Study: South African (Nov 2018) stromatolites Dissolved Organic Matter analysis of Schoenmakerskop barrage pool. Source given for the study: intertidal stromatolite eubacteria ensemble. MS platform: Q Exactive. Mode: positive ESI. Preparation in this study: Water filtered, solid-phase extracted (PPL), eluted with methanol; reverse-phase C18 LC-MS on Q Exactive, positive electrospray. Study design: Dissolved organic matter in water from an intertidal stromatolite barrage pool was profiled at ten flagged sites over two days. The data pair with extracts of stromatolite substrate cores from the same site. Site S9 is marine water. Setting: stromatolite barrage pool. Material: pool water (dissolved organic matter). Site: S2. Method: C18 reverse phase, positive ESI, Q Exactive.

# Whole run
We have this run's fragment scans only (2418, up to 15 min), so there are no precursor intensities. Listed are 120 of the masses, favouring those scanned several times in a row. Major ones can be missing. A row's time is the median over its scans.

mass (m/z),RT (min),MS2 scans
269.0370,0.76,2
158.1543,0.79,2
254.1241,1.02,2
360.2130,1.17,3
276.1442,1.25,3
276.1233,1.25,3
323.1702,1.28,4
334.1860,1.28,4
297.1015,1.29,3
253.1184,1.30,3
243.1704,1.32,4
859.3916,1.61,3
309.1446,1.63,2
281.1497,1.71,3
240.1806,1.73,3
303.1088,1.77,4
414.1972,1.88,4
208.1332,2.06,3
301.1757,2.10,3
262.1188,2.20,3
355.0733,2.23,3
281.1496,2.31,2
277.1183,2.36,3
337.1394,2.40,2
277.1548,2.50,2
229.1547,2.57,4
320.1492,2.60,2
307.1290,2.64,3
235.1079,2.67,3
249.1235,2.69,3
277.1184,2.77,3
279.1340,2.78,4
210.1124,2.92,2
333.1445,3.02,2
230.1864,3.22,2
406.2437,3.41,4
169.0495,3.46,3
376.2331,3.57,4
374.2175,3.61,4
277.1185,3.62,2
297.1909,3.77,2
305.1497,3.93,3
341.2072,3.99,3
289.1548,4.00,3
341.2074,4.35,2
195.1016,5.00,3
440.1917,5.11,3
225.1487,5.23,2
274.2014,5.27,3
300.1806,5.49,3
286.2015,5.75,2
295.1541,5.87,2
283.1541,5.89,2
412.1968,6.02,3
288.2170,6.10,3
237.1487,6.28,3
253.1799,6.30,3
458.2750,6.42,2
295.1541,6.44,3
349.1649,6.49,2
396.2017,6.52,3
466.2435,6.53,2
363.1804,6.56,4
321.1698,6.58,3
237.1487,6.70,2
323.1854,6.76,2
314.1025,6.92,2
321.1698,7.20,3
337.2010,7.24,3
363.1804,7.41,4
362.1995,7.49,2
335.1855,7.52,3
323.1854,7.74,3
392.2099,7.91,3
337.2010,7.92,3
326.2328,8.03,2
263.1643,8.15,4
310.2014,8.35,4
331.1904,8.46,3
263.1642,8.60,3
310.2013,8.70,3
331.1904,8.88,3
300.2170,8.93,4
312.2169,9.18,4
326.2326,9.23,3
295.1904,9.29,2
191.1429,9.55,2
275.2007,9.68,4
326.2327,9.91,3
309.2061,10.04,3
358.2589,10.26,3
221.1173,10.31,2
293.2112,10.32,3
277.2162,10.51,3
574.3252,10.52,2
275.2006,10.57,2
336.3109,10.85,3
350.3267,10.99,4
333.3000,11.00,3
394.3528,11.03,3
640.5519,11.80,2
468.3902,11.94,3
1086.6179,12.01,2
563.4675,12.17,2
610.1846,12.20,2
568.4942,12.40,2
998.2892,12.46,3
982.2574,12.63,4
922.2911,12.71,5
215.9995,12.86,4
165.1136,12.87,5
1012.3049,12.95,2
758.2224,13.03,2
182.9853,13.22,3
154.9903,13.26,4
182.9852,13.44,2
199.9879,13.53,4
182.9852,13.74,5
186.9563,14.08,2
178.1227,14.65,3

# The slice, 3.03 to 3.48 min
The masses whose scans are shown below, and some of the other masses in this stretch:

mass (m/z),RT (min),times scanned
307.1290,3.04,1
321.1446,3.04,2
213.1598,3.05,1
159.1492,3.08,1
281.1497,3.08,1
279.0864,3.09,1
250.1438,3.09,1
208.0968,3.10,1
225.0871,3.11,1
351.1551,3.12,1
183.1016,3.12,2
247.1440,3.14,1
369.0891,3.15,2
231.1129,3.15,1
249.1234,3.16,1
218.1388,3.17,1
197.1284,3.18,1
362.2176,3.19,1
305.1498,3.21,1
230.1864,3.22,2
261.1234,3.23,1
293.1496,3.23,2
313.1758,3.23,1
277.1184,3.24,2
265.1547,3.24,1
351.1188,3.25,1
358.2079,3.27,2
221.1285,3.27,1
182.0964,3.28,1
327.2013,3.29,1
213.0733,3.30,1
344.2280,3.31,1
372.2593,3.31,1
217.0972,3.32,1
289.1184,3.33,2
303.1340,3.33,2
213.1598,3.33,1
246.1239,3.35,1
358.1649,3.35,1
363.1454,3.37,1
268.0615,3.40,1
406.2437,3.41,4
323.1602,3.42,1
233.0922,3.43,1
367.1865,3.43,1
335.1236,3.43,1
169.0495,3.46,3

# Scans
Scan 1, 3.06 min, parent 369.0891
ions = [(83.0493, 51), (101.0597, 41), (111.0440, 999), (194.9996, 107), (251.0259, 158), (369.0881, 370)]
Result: Tentative formulas, best first: C20H18O5P+ 0.77; C21H18ClO4+ 0.11. If right, neutral C20H17O5P, [M+H]+. If C20H18O5P+: fragment formulas: 111.0440 C6H7O2+, 101.0597 C5H9O2+, 83.0493 C5H7O+. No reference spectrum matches.

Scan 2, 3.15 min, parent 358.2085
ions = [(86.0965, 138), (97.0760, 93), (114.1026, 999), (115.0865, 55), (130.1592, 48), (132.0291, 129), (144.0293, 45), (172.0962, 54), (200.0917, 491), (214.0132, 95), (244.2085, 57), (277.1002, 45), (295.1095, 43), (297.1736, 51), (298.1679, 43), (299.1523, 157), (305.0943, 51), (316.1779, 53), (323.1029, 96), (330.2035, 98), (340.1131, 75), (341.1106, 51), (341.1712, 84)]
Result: Likely CC(C)CC(NC(=O)C1OC1C(=O)O)C(=O)NCCCCNC(=N)N or a close isomer (C15H27N5O5, [M+H]+). This scan alone may not settle the call. Estimated probability 0.86.
Peak formulas, by exact mass: 86.0965 = C5H12N+; 97.0760 = C5H9N2+; 114.1026 = C5H12N3+; 115.0865 = C5H11N2O+; 130.1592 = C8H20N+; 132.0291 = C4H6NO4+; 144.0293 = C5H6NO4+; 172.0962 = C8H14NO3+; 200.0917 = C9H14NO4+
Structure candidates for C15H27N5O5 [M+H]+, most likely first: CC(C)CC(NC(=O)C1OC1C(=O)O)C(=O)NCCCCNC(=N)N, p=23%; CCC(C)C(NC(=O)C1OC1C(=O)O)C(=O)NCCCCNC(=N)N (in silico), p=4%; CC(C)CC(NC(=O)C1OC1C(=O)O)C(=O)NCCCCN=CNN, p=3%; not listed, p=70%

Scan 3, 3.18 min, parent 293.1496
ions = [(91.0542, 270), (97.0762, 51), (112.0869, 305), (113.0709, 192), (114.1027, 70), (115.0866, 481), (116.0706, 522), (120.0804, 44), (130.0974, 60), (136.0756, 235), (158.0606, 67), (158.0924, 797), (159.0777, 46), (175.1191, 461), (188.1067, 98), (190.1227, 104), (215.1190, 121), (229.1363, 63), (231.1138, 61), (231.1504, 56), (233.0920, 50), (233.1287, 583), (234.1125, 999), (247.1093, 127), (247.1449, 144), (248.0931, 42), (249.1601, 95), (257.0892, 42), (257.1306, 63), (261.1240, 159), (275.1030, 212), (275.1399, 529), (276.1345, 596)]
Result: Losses from the precursor: H2O to 275.1399, CH4O to 261.1240, CH2O2 to 247.1449, C2H4O2 to 233.1287. By mass alone: 158.0924 C6H12N3O2+, 136.0756 C8H10NO+, 130.0974 C5H12N3O+, 116.0706 C5H10NO2+, 115.0866 C5H11N2O+, 114.1027 C5H12N3+, 113.0709 C5H9N2O+, 112.0869 C5H10N3+, 97.0762 C5H9N2+, 91.0542 C7H7+. Formula: undetermined. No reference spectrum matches.

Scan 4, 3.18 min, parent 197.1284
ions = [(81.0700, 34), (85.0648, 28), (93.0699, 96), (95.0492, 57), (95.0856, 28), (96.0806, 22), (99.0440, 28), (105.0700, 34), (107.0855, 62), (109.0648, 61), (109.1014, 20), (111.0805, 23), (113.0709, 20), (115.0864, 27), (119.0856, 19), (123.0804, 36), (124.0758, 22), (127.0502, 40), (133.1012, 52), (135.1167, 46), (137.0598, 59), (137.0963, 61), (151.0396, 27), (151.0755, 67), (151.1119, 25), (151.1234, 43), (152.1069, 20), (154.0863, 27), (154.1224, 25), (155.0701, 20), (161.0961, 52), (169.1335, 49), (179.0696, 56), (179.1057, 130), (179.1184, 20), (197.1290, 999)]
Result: Best ion formula, uncertain: C10H17N2O2+. Estimated probability 0.82.
Peak formulas, by exact mass: 81.0700 = C6H9+; 85.0648 = C5H9O+; 93.0699 = C7H9+; 95.0492 = C6H7O+; 95.0856 = C7H11+; 96.0806 = C6H10N+; 99.0440 = C5H7O2+ (loss of C5H10N2); 105.0700 = C8H9+ (loss of C2H8N2O2); 107.0855 = C8H11+ (loss of C2H6N2O2); 109.0648 = C7H9O+ (loss of C3H8N2O); 109.1014 = C8H13+ (loss of C2H4N2O2); 111.0805 = C7H11O+ (loss of C3H6N2O); 113.0709 = C5H9N2O+ (loss of C5H8O); 115.0864 = C5H11N2O+ (loss of C5H6O); 119.0856 = C9H11+ (loss of CH6N2O2); 123.0804 = C8H11O+ (loss of C2H6N2O); 124.0758 = C7H10NO+ (loss of C3H7NO); 127.0502 = C5H7N2O2+ (loss of C5H10); 137.0598 = C8H9O2+ (loss of C2H8N2); 137.0963 = C9H13O+ (loss of CH4N2O); 151.0755 = C9H11O2+ (loss of CH6N2); 151.1234 = C9H15N2+ (loss of CH2O2); 152.1069 = C9H14NO+ (loss of CH3NO); 154.0863 = C8H12NO2+ (loss of C2H5N); 154.1224 = C9H16NO+ (loss of HNCO); 169.1335 = C9H17N2O+ (loss of CO); 179.1184 = C10H15N2O+ (loss of H2O); 197.1290 = precursor

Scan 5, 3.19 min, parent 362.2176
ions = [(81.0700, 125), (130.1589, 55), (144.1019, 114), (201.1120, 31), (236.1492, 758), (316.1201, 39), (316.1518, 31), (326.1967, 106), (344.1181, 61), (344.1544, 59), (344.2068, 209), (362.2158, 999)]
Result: Formula C17H31NO7 ([M+H]+), rings plus double bonds: 3. No structure assigned.
Peak formulas, by exact mass: 81.0700 = C6H9+; 130.1589 = C8H20N+; 144.1019 = C7H14NO2+; 201.1120 = C10H17O4+; 236.1492 = C10H22NO5+; 326.1967 = C17H28NO5+ (loss of 2 H2O); 344.2068 = C17H30NO6+ (loss of H2O); 362.2158 = precursor

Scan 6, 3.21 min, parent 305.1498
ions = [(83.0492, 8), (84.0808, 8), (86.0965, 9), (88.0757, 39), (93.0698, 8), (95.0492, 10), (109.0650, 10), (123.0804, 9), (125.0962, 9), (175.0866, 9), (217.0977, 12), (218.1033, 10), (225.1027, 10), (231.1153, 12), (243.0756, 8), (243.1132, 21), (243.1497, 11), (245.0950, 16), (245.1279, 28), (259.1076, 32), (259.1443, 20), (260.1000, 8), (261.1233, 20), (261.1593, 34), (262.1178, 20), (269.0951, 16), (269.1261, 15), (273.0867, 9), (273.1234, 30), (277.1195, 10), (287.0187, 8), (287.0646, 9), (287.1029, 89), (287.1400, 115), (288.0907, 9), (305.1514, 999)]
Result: Losses from the precursor: H2O to 287.1400, CH4O to 273.1234, CO2 to 261.1593, C2H6O to 259.1076. By mass alone: 125.0962 C8H13O+, 123.0804 C8H11O+, 109.0650 C7H9O+, 95.0492 C6H7O+, 93.0698 C7H9+, 88.0757 C4H10NO+, 86.0965 C5H12N+, 84.0808 C5H10N+, 83.0492 C5H7O+. Formula: undetermined. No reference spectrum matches.

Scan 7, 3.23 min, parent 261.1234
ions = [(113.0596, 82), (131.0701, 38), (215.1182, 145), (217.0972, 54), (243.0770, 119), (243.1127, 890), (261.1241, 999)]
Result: Ion formula C14H17N2O3+; adduct and structure open. Possibly formed in the source. Estimated probability 1.00.
Peak formulas, by exact mass: 113.0596 = C6H9O2+; 131.0701 = C6H11O3+; 215.1182 = C13H15N2O+ (loss of CH2O2); 217.0972 = C12H13N2O2+ (loss of C2H4O); 243.1127 = C14H15N2O2+ (loss of H2O); 261.1241 = precursor

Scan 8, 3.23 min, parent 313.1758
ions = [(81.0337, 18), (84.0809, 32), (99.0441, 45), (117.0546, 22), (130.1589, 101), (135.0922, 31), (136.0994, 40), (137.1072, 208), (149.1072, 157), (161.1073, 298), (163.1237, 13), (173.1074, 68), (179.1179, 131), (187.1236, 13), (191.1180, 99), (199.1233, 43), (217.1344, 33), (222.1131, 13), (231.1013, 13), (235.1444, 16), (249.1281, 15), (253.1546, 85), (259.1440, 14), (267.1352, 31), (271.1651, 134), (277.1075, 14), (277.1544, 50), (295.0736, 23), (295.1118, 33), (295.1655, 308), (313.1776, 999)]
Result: Ion C15H25N2O5+, likely [M+H]+ of C15H24N2O5; structure open. Estimated probability 0.99. Class: Benzene and substituted derivatives.
Peak formulas, by exact mass: 81.0337 = C5H5O+; 84.0809 = C5H10N+; 99.0441 = C5H7O2+; 117.0546 = C5H9O3+; 130.1589 = C8H20N+; 135.0922 = C8H11N2+; 136.0994 = C8H12N2+•; 137.1072 = C8H13N2+; 149.1072 = C9H13N2+; 161.1073 = C10H13N2+; 163.1237 = C10H15N2+; 179.1179 = C10H15N2O+; 187.1236 = C12H15N2+; 191.1180 = C11H15N2O+; 199.1233 = C13H15N2+; 217.1344 = C13H17N2O+; 222.1131 = C12H16NO3+ (loss of C3H9NO2); 231.1013 = C14H15O3+; 235.1444 = C13H19N2O2+ (loss of C2H6O3); 253.1546 = C13H21N2O3+ (loss of C2H4O2); 259.1440 = C15H19N2O2+ (loss of 3 H2O); 271.1651 = C13H23N2O4+ (loss of C2H2O); 277.1544 = C15H21N2O3+ (loss of 2 H2O); 295.1655 = C15H23N2O4+ (loss of H2O); 313.1776 = precursor
Structure candidates for C15H24N2O5 [M+H]+, most likely first: CC(=O)Nc1cc(C)c(C)cc1NCC(O)C(O)C(O)CO (in silico), p=21%; not listed, p=79%

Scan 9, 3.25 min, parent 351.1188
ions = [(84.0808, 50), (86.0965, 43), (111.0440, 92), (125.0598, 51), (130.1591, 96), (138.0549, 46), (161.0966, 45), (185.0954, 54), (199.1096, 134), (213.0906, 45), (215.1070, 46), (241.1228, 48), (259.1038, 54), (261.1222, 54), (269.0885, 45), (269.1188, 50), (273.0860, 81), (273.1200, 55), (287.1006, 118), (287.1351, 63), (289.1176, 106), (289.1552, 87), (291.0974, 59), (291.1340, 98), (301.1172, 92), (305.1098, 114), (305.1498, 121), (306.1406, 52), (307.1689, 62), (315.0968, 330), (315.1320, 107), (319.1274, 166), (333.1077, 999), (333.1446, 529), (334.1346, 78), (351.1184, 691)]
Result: Ion formula C16H19N2O7+; adduct and structure open. Estimated probability 0.90.
Peak formulas, by exact mass: 84.0808 = C5H10N+; 86.0965 = C5H12N+; 111.0440 = C6H7O2+; 125.0598 = C7H9O2+; 138.0549 = C7H8NO2+; 161.0966 = C11H13O+; 185.0954 = C13H13O+; 213.0906 = C14H13O2+; 215.1070 = C14H15O2+; 273.0860 = C14H13N2O4+ (loss of C2H6O3); 287.1006 = C12H17NO7+•; 289.1176 = C15H17N2O4+ (loss of CH2O3); 291.0974 = C14H15N2O5+ (loss of C2H4O2); 315.0968 = C16H15N2O5+ (loss of 2 H2O); 333.1077 = C16H17N2O6+ (loss of H2O); 351.1184 = precursor

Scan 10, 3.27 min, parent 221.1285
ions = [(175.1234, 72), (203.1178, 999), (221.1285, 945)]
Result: Ion C12H17N2O2+, likely [M+H]+ of C12H16N2O2; structure open. Estimated probability 0.79.
Peak formulas, by exact mass: 175.1234 = C11H15N2+ (loss of CH2O2); 203.1178 = C12H15N2O+ (loss of H2O); 221.1285 = precursor

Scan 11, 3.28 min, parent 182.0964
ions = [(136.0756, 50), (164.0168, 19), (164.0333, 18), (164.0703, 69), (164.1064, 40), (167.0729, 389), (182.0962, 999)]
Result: Ion C13H12N+, likely [M+H]+ of C13H11N; structure open. Estimated probability 0.91. Class: Indoles and derivatives.
Peak formulas, by exact mass: 167.0729 = C12H9N+•; 182.0962 = precursor

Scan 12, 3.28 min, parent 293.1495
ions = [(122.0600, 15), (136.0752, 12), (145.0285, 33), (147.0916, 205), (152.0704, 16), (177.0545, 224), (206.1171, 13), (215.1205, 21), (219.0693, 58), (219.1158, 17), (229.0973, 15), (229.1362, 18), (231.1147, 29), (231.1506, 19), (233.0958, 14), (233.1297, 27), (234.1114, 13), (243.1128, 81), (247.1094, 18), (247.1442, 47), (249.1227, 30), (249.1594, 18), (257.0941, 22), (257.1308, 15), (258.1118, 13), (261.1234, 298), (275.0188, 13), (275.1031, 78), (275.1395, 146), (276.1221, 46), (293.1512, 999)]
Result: Ion formula C15H21N2O4+; adduct and structure open. Estimated probability 0.98.
Peak formulas, by exact mass: 122.0600 = C7H8NO+; 136.0752 = C8H10NO+; 145.0285 = C9H5O2+; 147.0916 = C9H11N2+; 152.0704 = C8H10NO2+; 177.0545 = C10H9O3+; 206.1171 = C12H16NO2+ (loss of C3H5NO2); 229.0973 = C13H13N2O2+; 234.1114 = C13H16NO3+ (loss of C2H5NO); 243.1128 = C14H15N2O2+; 247.1442 = C14H19N2O2+ (loss of CH2O2); 249.1227 = C13H17N2O3+ (loss of C2H4O); 249.1594 = C14H21N2O2+ (loss of CO2); 258.1118 = C15H16NO3+ (loss of H2O + NH3); 261.1234 = C14H17N2O3+ (loss of CH4O); 275.1395 = C15H19N2O3+ (loss of H2O); 276.1221 = C15H18NO4+ (loss of NH3); 293.1512 = precursor

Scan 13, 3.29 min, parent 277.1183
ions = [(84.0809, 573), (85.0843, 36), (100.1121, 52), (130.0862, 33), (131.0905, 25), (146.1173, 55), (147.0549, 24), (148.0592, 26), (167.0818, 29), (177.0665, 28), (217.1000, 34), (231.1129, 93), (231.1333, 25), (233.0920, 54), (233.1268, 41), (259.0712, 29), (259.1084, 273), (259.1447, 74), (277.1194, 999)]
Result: Ion formula C14H17N2O4+; adduct and structure open. Estimated probability 0.97.
Peak formulas, by exact mass: 84.0809 = C5H10N+; 130.0862 = C6H12NO2+; 147.0549 = C8H7N2O+; 167.0818 = C8H11N2O2+; 177.0665 = C9H9N2O2+; 231.1129 = C13H15N2O2+ (loss of CH2O2); 233.0920 = C12H13N2O3+ (loss of C2H4O); 259.1084 = C14H15N2O3+ (loss of H2O); 277.1194 = precursor

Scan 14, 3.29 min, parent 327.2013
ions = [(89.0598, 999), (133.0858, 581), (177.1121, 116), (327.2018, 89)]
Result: Ion formula C14H31O8+; adduct and structure open. Estimated probability 1.00. Class: Organooxygen compounds.
Peak formulas, by exact mass: 89.0598 = C4H9O2+; 133.0858 = C6H13O3+; 177.1121 = C8H17O4+; 327.2018 = precursor

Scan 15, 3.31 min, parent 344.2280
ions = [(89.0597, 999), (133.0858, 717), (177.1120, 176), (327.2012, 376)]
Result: [M+NH4]+ of C14H30O8, probably heptaethylene glycol, OCCOCCOCCOCCOCCOCCOCCO. Estimated probability 0.80. Class: Organooxygen compounds.
Peak formulas, by exact mass: 89.0597 = C4H9O2+ from *CCOCCO; 133.0858 = C6H13O3+ from *CCOCCOCCO; 177.1120 = C8H17O4+ from *CCOCCOCCOCCO; 327.2012 = C14H31O8+ (loss of NH3)
Structure candidates for C14H30O8 [M+NH4]+, most likely first: heptaethylene glycol, OCCOCCOCCOCCOCCOCCOCCO, p=80%; not listed, p=20%

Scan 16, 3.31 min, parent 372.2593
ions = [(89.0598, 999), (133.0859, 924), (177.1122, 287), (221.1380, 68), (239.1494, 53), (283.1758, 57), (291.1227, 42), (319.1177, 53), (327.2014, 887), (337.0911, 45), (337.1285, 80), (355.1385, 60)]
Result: Ion C16H38NO8+, likely [M+NH4]+ of C16H34O8; structure open. Estimated probability 0.95. Class: Organooxygen compounds.
Peak formulas, by exact mass: 89.0598 = C4H9O2+; 133.0859 = C6H13O3+; 177.1122 = C8H17O4+; 239.1494 = C10H23O6+; 283.1758 = C12H27O7+ (loss of C4H11NO); 327.2014 = C14H31O8+ (loss of C2H7N)
Structure candidates for C16H34O8 [M+NH4]+, most likely first: CCOCCOCCOCCOCCOCCOCCOCCO, p=20%; not listed, p=80%

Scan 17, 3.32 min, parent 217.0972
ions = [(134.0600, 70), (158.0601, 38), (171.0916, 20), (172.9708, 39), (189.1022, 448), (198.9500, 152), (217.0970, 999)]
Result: Ion formula C12H13N2O2+; adduct and structure open. Estimated probability 1.00.
Peak formulas, by exact mass: 134.0600 = C8H8NO+ (loss of C4H5NO); 158.0601 = C10H8NO+ (loss of C2H5NO); 171.0916 = C11H11N2+ (loss of CH2O2); 189.1022 = C11H13N2O+ (loss of CO); 217.0970 = precursor

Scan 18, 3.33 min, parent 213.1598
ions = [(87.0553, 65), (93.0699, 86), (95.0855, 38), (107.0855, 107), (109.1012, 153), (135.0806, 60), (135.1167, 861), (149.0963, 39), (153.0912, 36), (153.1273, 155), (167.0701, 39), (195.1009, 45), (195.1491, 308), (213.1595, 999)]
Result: Ion formula C11H21N2O2+; adduct and structure open. Estimated probability 0.99.
Peak formulas, by exact mass: 87.0553 = C3H7N2O+; 93.0699 = C7H9+; 95.0855 = C7H11+; 107.0855 = C8H11+; 109.1012 = C8H13+; 135.0806 = C9H11O+; 135.1167 = C10H15+ (loss of CH6N2O2); 149.0963 = C10H13O+; 153.0912 = C9H13O2+ (loss of C2H8N2); 153.1273 = C10H17O+ (loss of CH4N2O); 195.1491 = C11H19N2O+ (loss of H2O); 213.1595 = precursor

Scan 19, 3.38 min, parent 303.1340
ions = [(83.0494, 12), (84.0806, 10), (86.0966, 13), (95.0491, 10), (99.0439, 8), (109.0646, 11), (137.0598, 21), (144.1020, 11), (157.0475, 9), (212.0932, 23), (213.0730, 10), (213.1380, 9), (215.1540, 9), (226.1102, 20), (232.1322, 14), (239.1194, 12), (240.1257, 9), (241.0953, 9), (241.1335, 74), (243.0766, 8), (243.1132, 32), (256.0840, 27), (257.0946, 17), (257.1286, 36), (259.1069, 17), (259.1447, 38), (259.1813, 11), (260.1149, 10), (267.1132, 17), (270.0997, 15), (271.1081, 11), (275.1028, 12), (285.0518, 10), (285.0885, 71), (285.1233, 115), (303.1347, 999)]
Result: Ion formula C16H19N2O4+; adduct and structure open. Estimated probability 0.99.
Peak formulas, by exact mass: 83.0494 = C5H7O+; 84.0806 = C5H10N+; 86.0966 = C5H12N+; 95.0491 = C6H7O+; 99.0439 = C5H7O2+; 109.0646 = C7H9O+; 137.0598 = C8H9O2+; 144.1020 = C7H14NO2+; 213.1380 = C14H17N2+ (loss of C2H2O4); 215.1540 = C14H19N2+ (loss of C2O4); 226.1102 = C14H14N2O+•; 232.1322 = C14H18NO2+ (loss of C2HNO2); 241.1335 = C15H17N2O+ (loss of CH2O3); 243.0766 = C13H11N2O3+ (loss of C3H8O); 243.1132 = C14H15N2O2+ (loss of C2H4O2); 256.0840 = C14H12N2O3+•; 257.1286 = C15H17N2O2+ (loss of CH2O2); 259.1069 = C14H15N2O3+ (loss of C2H4O); 259.1447 = C15H19N2O2+ (loss of CO2); 267.1132 = C16H15N2O2+ (loss of 2 H2O); 270.0997 = C15H14N2O3+•; 271.1081 = C15H15N2O3+ (loss of CH4O); 275.1028 = C14H15N2O4+ (loss of C2H4); 285.1233 = C16H17N2O3+ (loss of H2O); 303.1347 = precursor

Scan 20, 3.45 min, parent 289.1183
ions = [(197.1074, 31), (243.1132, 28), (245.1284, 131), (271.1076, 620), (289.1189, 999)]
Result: Ion formula C15H17N2O4+; adduct and structure open. Estimated probability 1.00.
Peak formulas, by exact mass: 197.1074 = C13H13N2+ (loss of C2H4O4); 243.1132 = C14H15N2O2+ (loss of CH2O2); 245.1284 = C14H17N2O2+ (loss of CO2); 271.1076 = C15H15N2O3+ (loss of H2O); 289.1189 = precursor

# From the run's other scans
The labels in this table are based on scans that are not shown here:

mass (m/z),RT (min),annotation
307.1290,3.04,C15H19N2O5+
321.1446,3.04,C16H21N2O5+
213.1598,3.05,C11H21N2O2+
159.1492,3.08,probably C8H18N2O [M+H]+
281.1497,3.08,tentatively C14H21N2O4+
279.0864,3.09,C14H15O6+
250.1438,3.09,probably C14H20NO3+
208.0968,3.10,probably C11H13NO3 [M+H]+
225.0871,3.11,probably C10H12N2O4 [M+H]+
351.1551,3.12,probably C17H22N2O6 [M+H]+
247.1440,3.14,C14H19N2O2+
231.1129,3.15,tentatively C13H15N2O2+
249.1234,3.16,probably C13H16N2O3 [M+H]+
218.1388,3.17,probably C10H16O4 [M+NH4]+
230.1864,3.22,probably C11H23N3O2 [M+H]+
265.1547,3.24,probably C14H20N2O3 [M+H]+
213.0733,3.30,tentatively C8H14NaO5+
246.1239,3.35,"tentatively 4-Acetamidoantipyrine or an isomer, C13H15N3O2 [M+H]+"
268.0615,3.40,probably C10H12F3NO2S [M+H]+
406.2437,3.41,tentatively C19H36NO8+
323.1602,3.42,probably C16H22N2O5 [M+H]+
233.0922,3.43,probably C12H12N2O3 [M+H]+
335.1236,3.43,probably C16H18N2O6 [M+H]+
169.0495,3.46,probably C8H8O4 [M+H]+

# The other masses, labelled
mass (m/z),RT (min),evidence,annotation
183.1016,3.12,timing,probably [M+H-H2O]+ of the molecule that gives 218.1388 (C10H16O4)
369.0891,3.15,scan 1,unknown
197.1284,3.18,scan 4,tentatively C10H17N2O2+
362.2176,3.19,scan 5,probably C17H31NO7 [M+H]+
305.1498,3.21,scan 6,unknown
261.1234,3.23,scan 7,C14H17N2O3+
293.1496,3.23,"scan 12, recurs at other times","C15H21N2O4+ (perhaps background, or a peak's tail)"
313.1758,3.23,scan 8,probably C15H24N2O5 [M+H]+
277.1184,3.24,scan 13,C14H17N2O4+
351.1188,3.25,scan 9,C16H19N2O7+
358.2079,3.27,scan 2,"likely CC(C)CC(NC(=O)C1OC1C(=O)O)C(=O)NCCCCNC(=N)N or an isomer, C15H27N5O5 [M+H]+, usually a lab contaminant"
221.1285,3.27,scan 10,probably C12H16N2O2 [M+H]+
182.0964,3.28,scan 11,probably C13H11N [M+H]+
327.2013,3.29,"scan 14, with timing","probably [M+H]+ of the molecule that gives 344.2280 (likely heptaethylene glycol), usually a lab contaminant"
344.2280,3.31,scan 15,"likely heptaethylene glycol, C14H30O8 [M+NH4]+, usually a lab contaminant"
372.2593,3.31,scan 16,probably C16H34O8 [M+NH4]+
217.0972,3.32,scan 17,C12H13N2O2+
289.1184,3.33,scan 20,C15H17N2O4+
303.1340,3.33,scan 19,C16H19N2O4+
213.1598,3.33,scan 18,C11H21N2O2+
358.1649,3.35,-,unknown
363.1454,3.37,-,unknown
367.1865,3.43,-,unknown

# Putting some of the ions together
- At 3.17 min, 2 masses probably come from one molecule, C10H16O4: 218.1388 [M+NH4]+ and 183.1016 [M+H-H2O]+.
- At 3.31 min, 2 masses probably come from one molecule, likely heptaethylene glycol (C14H30O8), usually a lab contaminant: 344.2280 [M+NH4]+ and 327.2013 [M+H]+.